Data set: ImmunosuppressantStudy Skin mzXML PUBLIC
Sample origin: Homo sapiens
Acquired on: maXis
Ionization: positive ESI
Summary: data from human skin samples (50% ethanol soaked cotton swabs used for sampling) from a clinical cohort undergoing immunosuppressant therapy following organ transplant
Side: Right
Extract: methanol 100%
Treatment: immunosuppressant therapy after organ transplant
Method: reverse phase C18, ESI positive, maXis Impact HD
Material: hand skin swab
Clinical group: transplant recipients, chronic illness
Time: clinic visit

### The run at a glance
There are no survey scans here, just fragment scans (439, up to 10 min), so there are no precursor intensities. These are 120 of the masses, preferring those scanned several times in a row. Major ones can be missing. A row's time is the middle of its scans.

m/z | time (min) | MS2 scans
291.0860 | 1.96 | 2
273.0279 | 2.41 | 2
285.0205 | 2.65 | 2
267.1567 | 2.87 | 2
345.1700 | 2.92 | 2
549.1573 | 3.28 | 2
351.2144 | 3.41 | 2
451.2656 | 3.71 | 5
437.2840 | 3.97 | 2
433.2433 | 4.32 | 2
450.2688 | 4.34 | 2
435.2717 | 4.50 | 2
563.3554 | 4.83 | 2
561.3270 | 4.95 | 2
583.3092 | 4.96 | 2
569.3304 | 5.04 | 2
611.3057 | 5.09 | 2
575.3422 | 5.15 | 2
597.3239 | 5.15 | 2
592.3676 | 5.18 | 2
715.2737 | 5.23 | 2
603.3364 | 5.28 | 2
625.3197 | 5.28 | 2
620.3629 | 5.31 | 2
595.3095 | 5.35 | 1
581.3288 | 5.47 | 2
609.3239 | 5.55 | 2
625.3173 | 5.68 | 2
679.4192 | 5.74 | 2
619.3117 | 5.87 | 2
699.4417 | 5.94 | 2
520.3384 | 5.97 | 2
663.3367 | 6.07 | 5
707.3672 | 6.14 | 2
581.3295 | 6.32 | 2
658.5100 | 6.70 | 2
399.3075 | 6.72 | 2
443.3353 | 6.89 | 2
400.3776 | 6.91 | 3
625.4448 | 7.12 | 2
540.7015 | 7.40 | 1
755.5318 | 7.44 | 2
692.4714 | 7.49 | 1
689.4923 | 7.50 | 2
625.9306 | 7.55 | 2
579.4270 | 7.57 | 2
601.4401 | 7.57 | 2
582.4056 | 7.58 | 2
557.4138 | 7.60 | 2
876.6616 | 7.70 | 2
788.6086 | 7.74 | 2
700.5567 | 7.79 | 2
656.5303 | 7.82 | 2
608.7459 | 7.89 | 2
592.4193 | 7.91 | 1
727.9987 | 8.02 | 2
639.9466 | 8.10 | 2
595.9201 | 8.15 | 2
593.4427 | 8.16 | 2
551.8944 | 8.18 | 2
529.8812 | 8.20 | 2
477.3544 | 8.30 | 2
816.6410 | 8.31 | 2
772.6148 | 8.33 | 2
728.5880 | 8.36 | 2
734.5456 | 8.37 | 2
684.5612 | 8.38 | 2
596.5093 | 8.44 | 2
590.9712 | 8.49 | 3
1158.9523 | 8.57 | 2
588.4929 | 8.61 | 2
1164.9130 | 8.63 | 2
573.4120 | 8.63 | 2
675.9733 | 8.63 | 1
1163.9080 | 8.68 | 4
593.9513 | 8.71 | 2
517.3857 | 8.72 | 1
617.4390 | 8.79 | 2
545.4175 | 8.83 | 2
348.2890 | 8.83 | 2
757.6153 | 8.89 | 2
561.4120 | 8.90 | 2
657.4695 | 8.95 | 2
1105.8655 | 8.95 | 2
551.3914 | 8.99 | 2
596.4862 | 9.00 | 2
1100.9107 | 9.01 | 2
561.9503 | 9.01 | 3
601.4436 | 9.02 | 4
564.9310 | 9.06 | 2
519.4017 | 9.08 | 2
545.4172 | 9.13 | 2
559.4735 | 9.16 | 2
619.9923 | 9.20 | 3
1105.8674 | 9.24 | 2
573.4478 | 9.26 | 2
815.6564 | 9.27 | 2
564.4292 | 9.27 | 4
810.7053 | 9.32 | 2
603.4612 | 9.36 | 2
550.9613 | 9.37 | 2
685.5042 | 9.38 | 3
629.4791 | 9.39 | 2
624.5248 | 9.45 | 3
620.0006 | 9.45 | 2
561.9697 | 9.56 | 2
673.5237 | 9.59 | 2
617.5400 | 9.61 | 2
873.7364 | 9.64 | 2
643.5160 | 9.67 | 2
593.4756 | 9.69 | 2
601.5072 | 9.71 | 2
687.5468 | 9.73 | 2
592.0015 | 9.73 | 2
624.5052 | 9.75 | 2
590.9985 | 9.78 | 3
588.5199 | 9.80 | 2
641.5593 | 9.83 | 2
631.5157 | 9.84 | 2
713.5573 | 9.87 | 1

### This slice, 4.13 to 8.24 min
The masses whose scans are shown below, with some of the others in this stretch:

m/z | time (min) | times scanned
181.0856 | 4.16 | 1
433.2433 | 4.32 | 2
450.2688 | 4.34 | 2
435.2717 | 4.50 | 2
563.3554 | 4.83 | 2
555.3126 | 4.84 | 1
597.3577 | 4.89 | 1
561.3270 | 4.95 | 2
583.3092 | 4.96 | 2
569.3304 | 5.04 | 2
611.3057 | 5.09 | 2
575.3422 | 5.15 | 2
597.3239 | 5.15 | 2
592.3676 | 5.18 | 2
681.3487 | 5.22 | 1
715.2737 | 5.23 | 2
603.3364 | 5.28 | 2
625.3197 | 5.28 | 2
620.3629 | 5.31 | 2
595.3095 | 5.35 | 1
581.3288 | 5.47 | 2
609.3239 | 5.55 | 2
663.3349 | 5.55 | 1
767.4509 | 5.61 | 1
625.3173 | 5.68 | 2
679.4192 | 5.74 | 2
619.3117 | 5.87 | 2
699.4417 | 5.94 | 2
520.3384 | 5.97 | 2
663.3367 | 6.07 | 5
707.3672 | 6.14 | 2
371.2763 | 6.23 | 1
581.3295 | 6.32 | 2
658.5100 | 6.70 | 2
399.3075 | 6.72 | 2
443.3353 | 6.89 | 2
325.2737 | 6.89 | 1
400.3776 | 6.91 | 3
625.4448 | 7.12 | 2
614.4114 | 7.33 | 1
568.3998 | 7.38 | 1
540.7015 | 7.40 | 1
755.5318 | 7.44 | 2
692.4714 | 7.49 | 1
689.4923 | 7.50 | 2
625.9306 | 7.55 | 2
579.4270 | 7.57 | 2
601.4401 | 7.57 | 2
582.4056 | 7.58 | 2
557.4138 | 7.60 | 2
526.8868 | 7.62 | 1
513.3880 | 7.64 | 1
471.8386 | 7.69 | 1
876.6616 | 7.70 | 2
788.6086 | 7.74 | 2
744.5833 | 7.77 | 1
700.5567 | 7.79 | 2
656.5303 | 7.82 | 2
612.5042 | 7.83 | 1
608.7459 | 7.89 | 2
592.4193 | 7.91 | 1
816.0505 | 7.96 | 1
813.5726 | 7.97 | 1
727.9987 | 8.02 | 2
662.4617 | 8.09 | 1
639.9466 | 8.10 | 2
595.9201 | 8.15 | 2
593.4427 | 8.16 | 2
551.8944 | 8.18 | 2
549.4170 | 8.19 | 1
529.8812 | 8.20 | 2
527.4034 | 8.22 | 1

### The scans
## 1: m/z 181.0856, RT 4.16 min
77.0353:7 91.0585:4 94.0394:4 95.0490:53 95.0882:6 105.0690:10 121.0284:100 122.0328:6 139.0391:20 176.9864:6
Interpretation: Tentative composition C10H13O3+. The call may need more than this one scan. Estimated probability 0.70.
Fragment ions:
- 95.0490 C6H7O+ loss of C4H6O2
- 105.0690 C8H9+ loss of C2H4O3
- 121.0284 C7H5O2+ loss of C3H8O
- 139.0391 C7H7O3+ loss of C3H6

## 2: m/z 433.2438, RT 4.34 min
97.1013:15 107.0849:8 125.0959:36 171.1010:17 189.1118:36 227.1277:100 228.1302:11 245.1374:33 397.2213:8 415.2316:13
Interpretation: Tentative composition C21H37O9+.
Fragment ions:
- 97.1013 C7H13+
- 107.0849 C8H11+
- 125.0959 C8H13O+
- 171.1010 C9H15O3+
- 189.1118 C9H17O4+
- 227.1277 C12H19O4+
- 245.1374 C12H21O5+
- 397.2213 C21H33O7+ loss of 2 H2O
- 415.2316 C21H35O8+ loss of H2O

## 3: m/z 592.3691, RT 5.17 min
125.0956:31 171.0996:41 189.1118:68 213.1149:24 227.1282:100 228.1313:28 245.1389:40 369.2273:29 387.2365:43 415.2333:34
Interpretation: Composition C29H54NO11+; not identified further. Estimated probability 0.94.
Fragment ions:
- 125.0956 C8H13O+
- 189.1118 C9H17O4+
- 213.1149 C14H15NO+•
- 227.1282 C12H19O4+
- 245.1389 C12H21O5+
- 369.2273 C20H33O6+
- 387.2365 C20H35O7+
- 415.2333 C21H35O8+

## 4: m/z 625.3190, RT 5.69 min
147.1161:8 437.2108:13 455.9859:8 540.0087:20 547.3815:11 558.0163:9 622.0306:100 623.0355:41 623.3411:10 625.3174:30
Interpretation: Tentative composition C30H50NaO12+. A better scan would help confirm this. Much of the strong signal is not assigned to this ion.

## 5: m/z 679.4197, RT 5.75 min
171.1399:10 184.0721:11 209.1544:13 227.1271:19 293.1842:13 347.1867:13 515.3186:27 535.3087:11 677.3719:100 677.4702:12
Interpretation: Formula: undetermined. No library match.

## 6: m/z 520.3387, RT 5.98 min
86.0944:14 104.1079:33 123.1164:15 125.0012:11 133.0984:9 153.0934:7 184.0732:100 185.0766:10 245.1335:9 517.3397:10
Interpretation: lysophosphatidylcholine; LPC 18:2; C26H50NO7P; [M+H]+. Double-bond position and branching are not determined.
Fragment ions:
- 104.1079 C5H14NO+
- 123.1164 C9H15+
- 184.0732 C5H15NO4P+
- 245.1335 C19H17+

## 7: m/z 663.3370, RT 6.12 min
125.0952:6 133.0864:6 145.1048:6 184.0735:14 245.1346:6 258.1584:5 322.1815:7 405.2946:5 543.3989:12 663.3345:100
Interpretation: By mass alone: 133.0864 C6H13O3+. Formula: undetermined. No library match.

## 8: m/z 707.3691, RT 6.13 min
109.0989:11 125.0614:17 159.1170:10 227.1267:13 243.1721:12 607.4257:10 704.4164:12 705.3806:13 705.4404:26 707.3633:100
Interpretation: By mass alone: 159.1170 C12H15+. Formula: undetermined. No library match.

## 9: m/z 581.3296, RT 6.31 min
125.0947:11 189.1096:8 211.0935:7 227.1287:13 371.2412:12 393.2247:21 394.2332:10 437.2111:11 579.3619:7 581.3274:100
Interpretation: Tentative composition C29H50NaO10+.
Fragment ions:
- 125.0947 C6H14NaO+
- 211.0935 C9H16NaO4+
- 227.1287 C12H19O4+
- 393.2247 C20H34NaO6+
- 581.3274 precursor

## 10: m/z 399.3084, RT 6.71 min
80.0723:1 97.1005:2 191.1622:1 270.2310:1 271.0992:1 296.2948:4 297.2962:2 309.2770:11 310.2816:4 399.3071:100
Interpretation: By mass alone: 97.1005 C7H13+. Formula: undetermined. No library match.

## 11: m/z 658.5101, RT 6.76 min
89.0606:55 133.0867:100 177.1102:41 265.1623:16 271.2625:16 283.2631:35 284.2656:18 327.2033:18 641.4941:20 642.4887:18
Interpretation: Ion C33H72NO11+, likely [M+NH4]+ of C33H68O11; structure open. Estimated probability 0.75.
Fragment ions:
- 89.0606 C4H9O2+
- 133.0867 C6H13O3+
- 271.2625 C17H35O2+
- 283.2631 C18H35O2+
- 327.2033 C14H31O8+
Structure candidates for C33H68O11 [M+NH4]+, most likely first:
- 0.31 C13-Alcohol-10-ethoxylate, CCCCCCCCCCCCCOCCOCCOCCOCCOCCOCCOCCOCCOCCOCCO
- 0.69 other

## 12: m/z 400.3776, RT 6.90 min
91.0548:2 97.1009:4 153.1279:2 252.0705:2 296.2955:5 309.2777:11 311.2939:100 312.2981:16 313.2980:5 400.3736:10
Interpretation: [M]+ of C24H50NO3; a weak lead is 2-hydroxyethyl-dimethyl-(2-octadecanoyloxyethyl)azanium, CCCCCCCCCCCCCCCCCC(=O)OCC[N+](C)(C)CCO or something close to it. Estimated probability 0.56.
Fragment ions:
- 97.1009 C7H13+
- 296.2955 C19H38NO+
- 311.2939 C20H39O2+ loss of C4H11NO

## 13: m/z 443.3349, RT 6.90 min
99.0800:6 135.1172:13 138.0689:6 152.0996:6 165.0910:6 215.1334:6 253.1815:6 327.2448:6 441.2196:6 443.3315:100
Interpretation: Tentative composition C23H48NaO6+. This ion alone may not settle the call.

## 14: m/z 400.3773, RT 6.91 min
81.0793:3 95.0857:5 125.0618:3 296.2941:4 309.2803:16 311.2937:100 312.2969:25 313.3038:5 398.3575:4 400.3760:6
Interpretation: Tentative composition C24H50NO3+. A better scan would help confirm this. Estimated probability 0.70.
Fragment ions:
- 95.0857 C7H11+
- 311.2937 C20H39O2+ loss of C4H11NO
- 400.3760 precursor

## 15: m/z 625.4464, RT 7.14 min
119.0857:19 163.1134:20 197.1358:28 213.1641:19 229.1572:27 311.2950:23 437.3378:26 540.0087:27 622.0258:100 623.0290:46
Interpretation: By mass alone: 119.0857 C9H11+. Formula: undetermined. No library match.

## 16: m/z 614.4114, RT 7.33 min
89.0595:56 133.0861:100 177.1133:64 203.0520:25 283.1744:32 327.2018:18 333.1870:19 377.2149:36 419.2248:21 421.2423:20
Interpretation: Tentative composition C29H60NO12+. Estimated probability 0.60.
Fragment ions:
- 89.0595 C4H9O2+
- 133.0861 C6H13O3+
- 177.1133 C8H17O4+
- 283.1744 C12H27O7+
- 327.2018 C14H31O8+
- 333.1870 C23H25O2+

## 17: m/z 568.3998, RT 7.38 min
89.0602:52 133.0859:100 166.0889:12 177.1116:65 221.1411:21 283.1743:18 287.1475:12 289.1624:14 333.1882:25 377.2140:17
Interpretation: By mass alone: 89.0602 C4H9O2+. Formula: undetermined. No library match.

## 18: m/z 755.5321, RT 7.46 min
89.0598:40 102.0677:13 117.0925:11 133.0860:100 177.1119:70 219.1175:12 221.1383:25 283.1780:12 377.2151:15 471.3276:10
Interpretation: By mass alone: 89.0598 C4H9O2+. Formula: undetermined. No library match.

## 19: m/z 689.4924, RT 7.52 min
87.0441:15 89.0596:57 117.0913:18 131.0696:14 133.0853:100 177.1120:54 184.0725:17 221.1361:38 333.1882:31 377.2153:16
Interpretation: By mass alone: 117.0913 C6H13O2+, 89.0596 C4H9O2+, 87.0441 C4H7O2+. Formula: undetermined. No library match.

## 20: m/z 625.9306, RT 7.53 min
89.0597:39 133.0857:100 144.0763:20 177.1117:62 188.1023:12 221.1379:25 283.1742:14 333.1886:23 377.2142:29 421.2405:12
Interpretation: By mass alone: 144.0763 C5H10N3O2+, 89.0597 C4H9O2+. Formula: undetermined. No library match.

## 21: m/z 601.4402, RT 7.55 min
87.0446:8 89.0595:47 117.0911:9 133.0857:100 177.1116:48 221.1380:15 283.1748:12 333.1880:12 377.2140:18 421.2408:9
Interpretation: By mass alone: 89.0595 C4H9O2+, 87.0446 C4H7O2+. Formula: undetermined. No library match.

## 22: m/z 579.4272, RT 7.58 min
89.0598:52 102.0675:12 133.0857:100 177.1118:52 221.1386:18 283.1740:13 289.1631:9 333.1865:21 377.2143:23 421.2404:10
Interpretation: By mass alone: 89.0598 C4H9O2+. Formula: undetermined. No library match.

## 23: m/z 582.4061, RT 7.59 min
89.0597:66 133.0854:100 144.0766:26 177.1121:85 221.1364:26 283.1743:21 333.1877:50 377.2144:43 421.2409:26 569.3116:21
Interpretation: By mass alone: 89.0597 C4H9O2+. Formula: undetermined. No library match.

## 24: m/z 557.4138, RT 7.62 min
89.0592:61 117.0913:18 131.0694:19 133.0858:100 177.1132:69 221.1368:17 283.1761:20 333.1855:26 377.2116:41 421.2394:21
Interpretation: By mass alone: 89.0592 C4H9O2+. Formula: undetermined. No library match.

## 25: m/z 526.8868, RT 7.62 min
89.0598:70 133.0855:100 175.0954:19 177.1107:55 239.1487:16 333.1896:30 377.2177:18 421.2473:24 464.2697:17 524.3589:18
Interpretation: By mass alone: 89.0598 C4H9O2+. Formula: undetermined. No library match.

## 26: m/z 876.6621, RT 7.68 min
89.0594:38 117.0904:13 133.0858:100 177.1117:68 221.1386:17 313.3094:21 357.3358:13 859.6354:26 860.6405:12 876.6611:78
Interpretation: [M+NH4]+ of C44H90O15; a weak lead is CCCCCCCCCCCCCCCCOCCOCCOCCOCCOCCOCCOCCOCCOCCOCCOCCOCCOCCOCCO or something close to it. Estimated probability 0.51.
Fragment ions:
- 89.0594 C4H9O2+
- 117.0904 C6H13O2+
- 133.0858 C6H13O3+
- 177.1117 C8H17O4+
- 221.1386 C10H21O5+
- 313.3094 C20H41O2+
- 357.3358 C22H45O3+
- 859.6354 C44H91O15+ loss of NH3
- 876.6611 precursor
Structure candidates for C44H90O15 [M+NH4]+, most likely first:
- 0.33 CCCCCCCCCCCCCCCCOCCOCCOCCOCCOCCOCCOCCOCCOCCOCCOCCOCCOCCOCCO
- 0.67 other

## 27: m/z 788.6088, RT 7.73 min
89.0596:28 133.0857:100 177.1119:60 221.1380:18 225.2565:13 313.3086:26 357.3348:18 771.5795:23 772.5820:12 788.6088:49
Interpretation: [M+NH4]+ of C40H82O13; a weak lead is CCCCCCCCCCCCCCCCOCCOCCOCCOCCOCCOCCOCCOCCOCCOCCOCCOCCO or something close to it. Estimated probability 0.51.
Fragment ions:
- 89.0596 C4H9O2+
- 133.0857 C6H13O3+
- 177.1119 C8H17O4+
- 221.1380 C10H21O5+
- 225.2565 C16H33+
- 313.3086 C20H41O2+
- 357.3348 C22H45O3+
- 771.5795 C40H83O13+ loss of NH3
- 788.6088 precursor
Structure candidates for C40H82O13 [M+NH4]+, most likely first:
- 0.35 CCCCCCCCCCCCCCCCOCCOCCOCCOCCOCCOCCOCCOCCOCCOCCOCCOCCO
- 0.03 CCCCCCCCCCCCC(CC)COCCOCCOCCOCCOCCOCCOCCOCCOCCOCCOCCOCCO
- 0.62 other

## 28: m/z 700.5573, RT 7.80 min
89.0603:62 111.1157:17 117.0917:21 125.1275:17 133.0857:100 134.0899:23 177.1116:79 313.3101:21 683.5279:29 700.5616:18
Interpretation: Likely CCCCCCCCCCCCCCCCOCCOCCOCCOCCOCCOCCOCCOCCOCCOCCO or a close isomer (C36H74O11, [M+NH4]+). Estimated probability 0.71.
Fragment ions:
- 89.0603 C4H9O2+
- 117.0917 C6H13O2+
- 133.0857 C6H13O3+
- 177.1116 C8H17O4+
- 313.3101 C20H41O2+
- 683.5279 C36H75O11+ loss of NH3
- 700.5616 precursor

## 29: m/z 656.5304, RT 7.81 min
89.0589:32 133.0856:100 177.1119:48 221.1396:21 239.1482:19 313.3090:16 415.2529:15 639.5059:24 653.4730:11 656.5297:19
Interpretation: Ion C34H74NO10+, likely [M+NH4]+ of C34H70O10; structure open. Estimated probability 0.96.
Fragment ions:
- 239.1482 C10H23O6+
- 313.3090 C20H41O2+
- 415.2529 C18H39O10+
- 639.5059 C34H71O10+ loss of NH3
- 656.5297 precursor
Structure candidates for C34H70O10 [M+NH4]+, most likely first:
- 0.43 CCCCCCCCCCCCCCCCOCCOCCOCCOCCOCCOCCOCCOCCOCCO
- 0.57 other

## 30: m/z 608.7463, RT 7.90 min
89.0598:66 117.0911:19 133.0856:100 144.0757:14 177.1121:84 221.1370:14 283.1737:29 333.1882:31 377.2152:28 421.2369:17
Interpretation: By mass alone: 89.0598 C4H9O2+. Formula: undetermined. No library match.

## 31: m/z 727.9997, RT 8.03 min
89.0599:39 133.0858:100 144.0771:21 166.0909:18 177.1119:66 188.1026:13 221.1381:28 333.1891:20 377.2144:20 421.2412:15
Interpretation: By mass alone: 89.0599 C4H9O2+. Formula: undetermined. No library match.

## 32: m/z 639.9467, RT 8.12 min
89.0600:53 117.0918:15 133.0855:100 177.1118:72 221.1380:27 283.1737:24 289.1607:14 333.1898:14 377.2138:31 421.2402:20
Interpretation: By mass alone: 117.0918 C6H13O2+, 89.0600 C4H9O2+. Formula: undetermined. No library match.

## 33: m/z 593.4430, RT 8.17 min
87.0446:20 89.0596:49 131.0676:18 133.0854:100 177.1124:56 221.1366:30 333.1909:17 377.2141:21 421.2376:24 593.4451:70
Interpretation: Tentative composition C35H61O7+. A better scan would help confirm this. Estimated probability 0.77.
Fragment ions:
- 87.0446 C4H7O2+
- 333.1909 C16H29O7+
- 593.4451 precursor

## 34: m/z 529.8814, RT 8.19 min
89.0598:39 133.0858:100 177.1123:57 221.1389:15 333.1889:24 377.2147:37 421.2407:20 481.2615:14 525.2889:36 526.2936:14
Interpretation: By mass alone: 89.0598 C4H9O2+. Formula: undetermined. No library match.

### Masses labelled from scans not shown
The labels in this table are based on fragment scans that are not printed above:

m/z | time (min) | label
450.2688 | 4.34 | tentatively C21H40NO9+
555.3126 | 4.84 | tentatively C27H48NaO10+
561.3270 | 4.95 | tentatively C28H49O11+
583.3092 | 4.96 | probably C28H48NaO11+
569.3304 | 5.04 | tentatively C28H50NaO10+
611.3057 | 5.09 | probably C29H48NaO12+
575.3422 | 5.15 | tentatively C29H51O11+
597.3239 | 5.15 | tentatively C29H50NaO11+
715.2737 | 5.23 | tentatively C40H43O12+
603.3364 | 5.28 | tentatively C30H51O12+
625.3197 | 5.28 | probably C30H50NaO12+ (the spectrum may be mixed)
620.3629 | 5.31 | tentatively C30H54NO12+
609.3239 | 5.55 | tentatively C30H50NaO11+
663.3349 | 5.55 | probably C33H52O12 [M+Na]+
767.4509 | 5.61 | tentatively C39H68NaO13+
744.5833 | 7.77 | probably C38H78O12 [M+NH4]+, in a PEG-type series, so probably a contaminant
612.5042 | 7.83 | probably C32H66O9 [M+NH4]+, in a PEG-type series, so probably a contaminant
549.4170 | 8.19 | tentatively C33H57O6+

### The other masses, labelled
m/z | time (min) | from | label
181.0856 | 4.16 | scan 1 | tentatively C10H13O3+
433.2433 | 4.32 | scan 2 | tentatively C21H37O9+
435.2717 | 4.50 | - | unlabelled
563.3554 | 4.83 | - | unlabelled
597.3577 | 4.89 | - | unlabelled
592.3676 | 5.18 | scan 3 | C29H54NO11+
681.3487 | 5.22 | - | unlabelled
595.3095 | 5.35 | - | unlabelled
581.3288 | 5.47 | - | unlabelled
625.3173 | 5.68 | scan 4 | tentatively C30H50NaO12+ (the spectrum may be mixed)
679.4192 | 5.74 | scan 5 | unlabelled
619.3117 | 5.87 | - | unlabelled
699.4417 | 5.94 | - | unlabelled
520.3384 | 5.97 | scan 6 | LPC 18:2, C26H50NO7P [M+H]+
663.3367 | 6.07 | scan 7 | unlabelled
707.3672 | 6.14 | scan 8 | unlabelled
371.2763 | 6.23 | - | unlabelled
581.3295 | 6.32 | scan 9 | tentatively C29H50NaO10+
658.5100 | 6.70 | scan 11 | probably C33H68O11 [M+NH4]+
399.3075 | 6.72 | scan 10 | unlabelled
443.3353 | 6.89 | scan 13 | tentatively C23H48NaO6+
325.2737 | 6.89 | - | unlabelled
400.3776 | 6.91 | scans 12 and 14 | tentatively 2-hydroxyethyl-dimethyl-(2-octadecanoyloxyethyl)azanium or an isomer, C24H50NO3 [M]+, usually a lab contaminant
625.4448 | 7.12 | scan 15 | unlabelled
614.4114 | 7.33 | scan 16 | tentatively C29H60NO12+
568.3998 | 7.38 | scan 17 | unlabelled
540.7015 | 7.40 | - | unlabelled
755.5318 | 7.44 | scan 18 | unlabelled
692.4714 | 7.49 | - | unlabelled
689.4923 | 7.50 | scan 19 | unlabelled
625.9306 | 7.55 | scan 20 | unlabelled
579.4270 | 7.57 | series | probably a PEG-type polymer or detergent, one of a series 44.026 Da apart in neutral mass
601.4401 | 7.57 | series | probably a PEG-type polymer or detergent, one of a series 44.026 Da apart in neutral mass
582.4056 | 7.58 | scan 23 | unlabelled
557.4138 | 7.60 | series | probably a PEG-type polymer or detergent, one of a series 44.026 Da apart in neutral mass
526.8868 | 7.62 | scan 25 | unlabelled
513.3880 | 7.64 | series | probably a PEG-type polymer or detergent, one of a series 44.026 Da apart in neutral mass
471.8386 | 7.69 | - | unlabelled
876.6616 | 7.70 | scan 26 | tentatively CCCCCCCCCCCCCCCCOCCOCCOCCOCCOCCOCCOCCOCCOCCOCCOCCOCCOCCOCCO or an isomer, C44H90O15 [M+NH4]+, usually a lab contaminant
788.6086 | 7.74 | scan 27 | tentatively CCCCCCCCCCCCCCCCOCCOCCOCCOCCOCCOCCOCCOCCOCCOCCOCCOCCO or an isomer, C40H82O13 [M+NH4]+, usually a lab contaminant
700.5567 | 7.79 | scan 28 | likely CCCCCCCCCCCCCCCCOCCOCCOCCOCCOCCOCCOCCOCCOCCOCCO or an isomer, C36H74O11 [M+NH4]+, usually a lab contaminant
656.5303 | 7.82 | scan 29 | probably C34H70O10 [M+NH4]+, in a PEG-type series, so probably a contaminant
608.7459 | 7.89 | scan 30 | unlabelled
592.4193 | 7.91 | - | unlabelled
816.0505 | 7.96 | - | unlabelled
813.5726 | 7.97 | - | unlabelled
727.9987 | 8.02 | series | probably a PEG-type polymer or detergent, one of a series 44.026 Da apart in neutral mass
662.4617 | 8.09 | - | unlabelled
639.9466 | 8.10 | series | probably a PEG-type polymer or detergent, one of a series 44.026 Da apart in neutral mass
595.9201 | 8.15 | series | probably a PEG-type polymer or detergent, one of a series 44.026 Da apart in neutral mass
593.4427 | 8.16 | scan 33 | tentatively C35H61O7+
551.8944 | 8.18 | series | probably a PEG-type polymer or detergent, one of a series 44.026 Da apart in neutral mass
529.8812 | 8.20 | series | probably a PEG-type polymer or detergent, one of a series 44.026 Da apart in neutral mass
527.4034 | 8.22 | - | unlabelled